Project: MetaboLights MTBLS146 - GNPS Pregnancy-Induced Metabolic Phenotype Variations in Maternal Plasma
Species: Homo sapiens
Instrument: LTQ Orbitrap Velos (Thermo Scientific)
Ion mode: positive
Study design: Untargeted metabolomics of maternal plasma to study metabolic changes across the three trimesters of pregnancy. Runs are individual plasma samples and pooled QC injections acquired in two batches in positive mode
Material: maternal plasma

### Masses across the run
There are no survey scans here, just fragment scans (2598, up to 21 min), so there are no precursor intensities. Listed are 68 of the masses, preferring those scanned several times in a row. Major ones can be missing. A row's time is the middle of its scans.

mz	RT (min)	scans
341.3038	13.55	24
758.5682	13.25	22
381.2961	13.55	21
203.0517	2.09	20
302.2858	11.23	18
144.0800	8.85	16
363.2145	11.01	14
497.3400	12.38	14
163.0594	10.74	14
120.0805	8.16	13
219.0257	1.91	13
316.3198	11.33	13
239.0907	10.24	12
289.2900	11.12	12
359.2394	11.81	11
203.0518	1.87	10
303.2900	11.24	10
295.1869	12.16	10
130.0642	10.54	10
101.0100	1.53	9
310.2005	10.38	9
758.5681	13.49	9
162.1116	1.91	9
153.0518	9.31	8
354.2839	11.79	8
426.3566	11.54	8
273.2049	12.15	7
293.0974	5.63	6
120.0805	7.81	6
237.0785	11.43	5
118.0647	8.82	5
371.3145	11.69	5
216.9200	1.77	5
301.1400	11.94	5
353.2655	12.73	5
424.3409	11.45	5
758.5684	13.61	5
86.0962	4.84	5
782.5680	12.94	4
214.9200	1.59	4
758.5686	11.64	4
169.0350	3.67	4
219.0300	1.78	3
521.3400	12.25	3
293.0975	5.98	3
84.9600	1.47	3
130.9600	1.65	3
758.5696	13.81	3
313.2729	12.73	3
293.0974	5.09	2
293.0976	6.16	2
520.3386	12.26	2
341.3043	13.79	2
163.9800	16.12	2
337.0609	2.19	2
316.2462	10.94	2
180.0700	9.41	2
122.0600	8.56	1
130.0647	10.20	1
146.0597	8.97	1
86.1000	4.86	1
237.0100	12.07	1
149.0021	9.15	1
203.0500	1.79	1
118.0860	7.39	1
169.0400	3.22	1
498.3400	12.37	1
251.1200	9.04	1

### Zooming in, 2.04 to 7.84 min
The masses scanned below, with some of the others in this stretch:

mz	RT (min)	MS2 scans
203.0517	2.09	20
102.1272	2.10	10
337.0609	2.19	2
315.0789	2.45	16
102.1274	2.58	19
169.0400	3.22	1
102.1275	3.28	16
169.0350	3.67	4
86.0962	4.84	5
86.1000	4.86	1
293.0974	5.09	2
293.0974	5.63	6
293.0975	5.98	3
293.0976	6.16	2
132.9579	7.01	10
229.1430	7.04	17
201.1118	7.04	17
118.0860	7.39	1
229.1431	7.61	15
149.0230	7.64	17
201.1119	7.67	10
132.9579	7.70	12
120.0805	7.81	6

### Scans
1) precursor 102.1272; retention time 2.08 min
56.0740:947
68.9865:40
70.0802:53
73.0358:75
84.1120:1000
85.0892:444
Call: Best ion formula, uncertain: C6H16N+. This scan alone may not settle the call. Much of the strong signal is not assigned to this ion.

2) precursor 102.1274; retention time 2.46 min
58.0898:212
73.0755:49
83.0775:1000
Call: Best ion formula, uncertain: C6H16N+. This scan alone may not settle the call. Much of the strong signal is not assigned to this ion.

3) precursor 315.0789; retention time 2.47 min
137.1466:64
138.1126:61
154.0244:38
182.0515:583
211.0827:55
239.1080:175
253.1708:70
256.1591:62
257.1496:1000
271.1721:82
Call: Best ion formula, uncertain: C10H16N2NaO8+. This scan alone may not settle the call. Much of the strong signal is not assigned to this ion.

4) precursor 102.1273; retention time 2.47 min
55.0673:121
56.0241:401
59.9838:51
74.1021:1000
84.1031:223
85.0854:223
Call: Best ion formula, uncertain: C6H16N+. This scan alone may not settle the call. Much of the strong signal is not assigned to this ion.

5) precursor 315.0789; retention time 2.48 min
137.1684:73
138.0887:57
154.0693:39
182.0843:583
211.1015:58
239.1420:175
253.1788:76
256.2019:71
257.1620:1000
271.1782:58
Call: Best ion formula, uncertain: C10H16N2NaO8+. This scan alone may not settle the call. Much of the strong signal is not assigned to this ion.

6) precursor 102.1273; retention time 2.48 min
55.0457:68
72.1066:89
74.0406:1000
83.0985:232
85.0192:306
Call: Best ion formula, uncertain: C6H16N+. Much of the strong signal is not assigned to this ion.

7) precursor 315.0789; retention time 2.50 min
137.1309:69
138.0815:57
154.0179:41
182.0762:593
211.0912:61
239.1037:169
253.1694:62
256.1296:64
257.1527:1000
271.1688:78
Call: Best ion formula, uncertain: C10H16N2NaO8+. This scan alone may not settle the call. Much of the strong signal is not assigned to this ion.

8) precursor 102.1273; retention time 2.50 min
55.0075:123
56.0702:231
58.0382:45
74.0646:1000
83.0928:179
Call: Best ion formula, uncertain: C6H16N+. This scan alone may not settle the call. Much of the strong signal is not assigned to this ion.

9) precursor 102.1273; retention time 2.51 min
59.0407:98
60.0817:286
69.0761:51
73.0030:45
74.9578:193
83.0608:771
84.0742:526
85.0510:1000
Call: Best ion formula, uncertain: C6H16N+. This scan alone may not settle the call. Much of the strong signal is not assigned to this ion.

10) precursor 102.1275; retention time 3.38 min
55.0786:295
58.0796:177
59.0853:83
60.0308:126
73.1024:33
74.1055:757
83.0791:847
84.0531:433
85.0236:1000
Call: Best ion formula, uncertain: C6H16N+. Much of the strong signal is not assigned to this ion.

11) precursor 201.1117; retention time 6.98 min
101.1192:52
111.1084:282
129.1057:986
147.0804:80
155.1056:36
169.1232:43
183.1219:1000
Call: Best ion formula, uncertain: C10H17O4+. This scan alone may not settle the call. Much of the strong signal is not assigned to this ion.

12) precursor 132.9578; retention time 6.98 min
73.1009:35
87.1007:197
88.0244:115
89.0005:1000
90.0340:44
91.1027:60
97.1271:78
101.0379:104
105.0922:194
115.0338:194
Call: Likely inorganic or metal-containing ion. This scan alone may not settle the call. (p = 0.64)

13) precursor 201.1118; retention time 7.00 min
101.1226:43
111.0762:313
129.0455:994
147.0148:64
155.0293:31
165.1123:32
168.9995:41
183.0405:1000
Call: Best ion formula, uncertain: C10H17O4+. This scan alone may not settle the call. Much of the strong signal is not assigned to this ion.

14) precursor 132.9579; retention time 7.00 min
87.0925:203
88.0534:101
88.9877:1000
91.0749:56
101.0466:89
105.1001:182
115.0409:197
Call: Likely inorganic or metal-containing ion. This scan alone may not settle the call. (p = 0.67)

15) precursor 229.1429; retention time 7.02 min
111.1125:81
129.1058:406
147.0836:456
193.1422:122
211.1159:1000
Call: Best ion formula, uncertain: C12H21O4+. This scan alone may not settle the call. Much of the strong signal is not assigned to this ion.

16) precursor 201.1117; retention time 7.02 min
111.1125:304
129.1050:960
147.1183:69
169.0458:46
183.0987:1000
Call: Best ion formula, uncertain: C10H17O4+. This scan alone may not settle the call. Much of the strong signal is not assigned to this ion.

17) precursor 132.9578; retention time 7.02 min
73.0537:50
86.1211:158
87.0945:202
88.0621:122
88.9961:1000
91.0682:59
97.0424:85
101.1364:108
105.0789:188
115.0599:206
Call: Likely inorganic or metal-containing ion. This scan alone may not settle the call. (p = 0.65)

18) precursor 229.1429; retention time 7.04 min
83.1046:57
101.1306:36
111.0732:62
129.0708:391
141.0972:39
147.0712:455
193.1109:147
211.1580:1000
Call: Best ion formula, uncertain: C12H21O4+. This scan alone may not settle the call. Much of the strong signal is not assigned to this ion.

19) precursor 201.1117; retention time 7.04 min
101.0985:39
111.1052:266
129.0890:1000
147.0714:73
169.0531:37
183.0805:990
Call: Best ion formula, uncertain: C10H17O4+. This scan alone may not settle the call. Much of the strong signal is not assigned to this ion.

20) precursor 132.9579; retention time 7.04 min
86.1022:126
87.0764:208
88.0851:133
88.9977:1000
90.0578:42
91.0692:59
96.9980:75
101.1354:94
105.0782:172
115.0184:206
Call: Likely inorganic or metal-containing ion. This scan alone may not settle the call. (p = 0.68)

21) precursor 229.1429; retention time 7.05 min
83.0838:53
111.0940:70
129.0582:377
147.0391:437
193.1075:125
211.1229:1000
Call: Best ion formula, uncertain: C12H21O4+. This scan alone may not settle the call. Much of the strong signal is not assigned to this ion.

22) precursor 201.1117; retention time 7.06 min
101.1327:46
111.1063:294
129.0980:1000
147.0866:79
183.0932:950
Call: Best ion formula, uncertain: C10H17O4+. This scan alone may not settle the call. Much of the strong signal is not assigned to this ion.

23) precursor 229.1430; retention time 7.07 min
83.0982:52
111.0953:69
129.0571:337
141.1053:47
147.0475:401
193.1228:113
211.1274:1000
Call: Best ion formula, uncertain: C12H21O4+. This scan alone may not settle the call. Much of the strong signal is not assigned to this ion.

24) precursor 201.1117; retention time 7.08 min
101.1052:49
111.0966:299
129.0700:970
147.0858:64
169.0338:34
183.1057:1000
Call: Best ion formula, uncertain: C10H17O4+. This scan alone may not settle the call. Much of the strong signal is not assigned to this ion.

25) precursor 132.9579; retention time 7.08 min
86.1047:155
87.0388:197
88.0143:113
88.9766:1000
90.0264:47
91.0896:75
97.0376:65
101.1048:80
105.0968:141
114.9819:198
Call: Likely inorganic or metal-containing ion. This scan alone may not settle the call. (p = 0.75)

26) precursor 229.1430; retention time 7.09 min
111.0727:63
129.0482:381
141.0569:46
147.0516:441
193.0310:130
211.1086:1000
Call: Best ion formula, uncertain: C12H21O4+. This scan alone may not settle the call. Much of the strong signal is not assigned to this ion.

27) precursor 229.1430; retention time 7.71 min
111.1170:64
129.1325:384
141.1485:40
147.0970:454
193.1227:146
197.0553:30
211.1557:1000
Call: Best ion formula, uncertain: C12H21O4+. This scan alone may not settle the call. Much of the strong signal is not assigned to this ion.

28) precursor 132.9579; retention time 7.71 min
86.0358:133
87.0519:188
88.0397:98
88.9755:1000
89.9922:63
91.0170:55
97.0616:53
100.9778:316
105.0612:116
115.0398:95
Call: Likely inorganic or metal-containing ion. This scan alone may not settle the call. (p = 0.67)

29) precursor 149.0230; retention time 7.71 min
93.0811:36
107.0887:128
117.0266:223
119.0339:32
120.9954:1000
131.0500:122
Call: Best ion formula, uncertain: C8H5O3+. This scan alone may not settle the call. Much of the strong signal is not assigned to this ion.

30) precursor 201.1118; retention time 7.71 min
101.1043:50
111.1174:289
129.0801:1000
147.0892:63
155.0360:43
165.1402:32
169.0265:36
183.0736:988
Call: Best ion formula, uncertain: C10H17O4+. This scan alone may not settle the call. Much of the strong signal is not assigned to this ion.

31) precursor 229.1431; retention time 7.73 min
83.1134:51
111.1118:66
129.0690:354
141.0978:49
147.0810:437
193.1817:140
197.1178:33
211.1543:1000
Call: Best ion formula, uncertain: C12H21O4+. This scan alone may not settle the call. Much of the strong signal is not assigned to this ion.

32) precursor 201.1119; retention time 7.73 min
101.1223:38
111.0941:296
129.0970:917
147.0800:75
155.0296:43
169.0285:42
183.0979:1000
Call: Best ion formula, uncertain: C10H17O4+. This scan alone may not settle the call. Much of the strong signal is not assigned to this ion.

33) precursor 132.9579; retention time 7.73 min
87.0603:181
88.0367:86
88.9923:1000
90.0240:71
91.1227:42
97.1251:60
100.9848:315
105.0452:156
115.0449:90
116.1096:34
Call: Likely inorganic or metal-containing ion. This scan alone may not settle the call. (p = 0.62)

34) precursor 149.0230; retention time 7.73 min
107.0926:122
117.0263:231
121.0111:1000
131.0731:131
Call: Best ion formula, uncertain: C8H5O3+. This scan alone may not settle the call. Much of the strong signal is not assigned to this ion.

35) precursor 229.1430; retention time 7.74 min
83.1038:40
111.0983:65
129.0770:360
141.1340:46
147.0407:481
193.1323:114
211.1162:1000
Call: Ion formula C12H21O4+; adduct and structure open. This scan alone may not settle the call. Much of the strong signal is not assigned to this ion.

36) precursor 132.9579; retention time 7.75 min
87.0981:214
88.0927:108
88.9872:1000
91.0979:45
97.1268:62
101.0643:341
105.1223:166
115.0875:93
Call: Likely inorganic or metal-containing ion. This scan alone may not settle the call. (p = 0.69)

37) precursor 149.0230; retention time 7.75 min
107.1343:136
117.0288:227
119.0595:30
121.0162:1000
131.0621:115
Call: Best ion formula, uncertain: C8H5O3+. This scan alone may not settle the call. Much of the strong signal is not assigned to this ion.

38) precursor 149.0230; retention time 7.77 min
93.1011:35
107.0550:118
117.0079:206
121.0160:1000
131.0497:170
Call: Best ion formula, uncertain: C8H5O3+. This scan alone may not settle the call. Much of the strong signal is not assigned to this ion.

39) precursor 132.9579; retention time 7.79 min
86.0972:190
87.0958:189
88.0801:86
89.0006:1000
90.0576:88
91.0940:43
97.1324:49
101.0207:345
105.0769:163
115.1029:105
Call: Likely inorganic or metal-containing ion. This scan alone may not settle the call. (p = 0.73)

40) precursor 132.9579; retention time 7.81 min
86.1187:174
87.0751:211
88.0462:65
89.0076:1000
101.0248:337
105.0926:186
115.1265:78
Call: Likely inorganic or metal-containing ion. This scan alone may not settle the call. (p = 0.69)

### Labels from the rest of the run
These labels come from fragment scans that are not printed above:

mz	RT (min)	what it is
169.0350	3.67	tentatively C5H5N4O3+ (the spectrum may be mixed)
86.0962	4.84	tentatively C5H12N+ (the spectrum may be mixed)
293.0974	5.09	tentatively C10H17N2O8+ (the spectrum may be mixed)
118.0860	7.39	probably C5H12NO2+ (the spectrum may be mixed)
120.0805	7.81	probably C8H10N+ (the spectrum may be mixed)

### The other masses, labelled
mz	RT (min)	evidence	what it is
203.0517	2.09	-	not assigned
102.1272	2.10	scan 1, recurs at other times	tentatively C6H16N+ (the spectrum may be mixed) (perhaps background, or a peak's tail)
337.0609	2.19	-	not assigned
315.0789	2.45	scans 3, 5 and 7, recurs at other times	tentatively C10H16N2NaO8+ (the spectrum may be mixed) (perhaps background, or a peak's tail)
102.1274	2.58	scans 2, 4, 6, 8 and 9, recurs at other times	tentatively C6H16N+ (the spectrum may be mixed) (perhaps background, or a peak's tail)
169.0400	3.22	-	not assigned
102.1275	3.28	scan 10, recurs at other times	tentatively C6H16N+ (the spectrum may be mixed) (perhaps background, or a peak's tail)
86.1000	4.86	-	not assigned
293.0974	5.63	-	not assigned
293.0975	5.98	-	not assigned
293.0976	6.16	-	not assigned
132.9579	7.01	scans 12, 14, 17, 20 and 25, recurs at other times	probably an inorganic or metal-containing ion (perhaps background, or a peak's tail)
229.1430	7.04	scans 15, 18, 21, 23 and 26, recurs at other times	tentatively C12H21O4+ (the spectrum may be mixed) (perhaps background, or a peak's tail)
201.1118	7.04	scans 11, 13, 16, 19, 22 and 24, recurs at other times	tentatively C10H17O4+ (the spectrum may be mixed) (perhaps background, or a peak's tail)
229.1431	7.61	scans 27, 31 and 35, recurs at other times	tentatively C12H21O4+ (the spectrum may be mixed) (perhaps background, or a peak's tail)
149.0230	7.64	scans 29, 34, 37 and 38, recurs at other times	tentatively C8H5O3+ (the spectrum may be mixed) (perhaps background, or a peak's tail)
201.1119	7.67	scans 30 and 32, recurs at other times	tentatively C10H17O4+ (the spectrum may be mixed) (perhaps background, or a peak's tail)
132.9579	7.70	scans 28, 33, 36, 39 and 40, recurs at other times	probably an inorganic or metal-containing ion (perhaps background, or a peak's tail)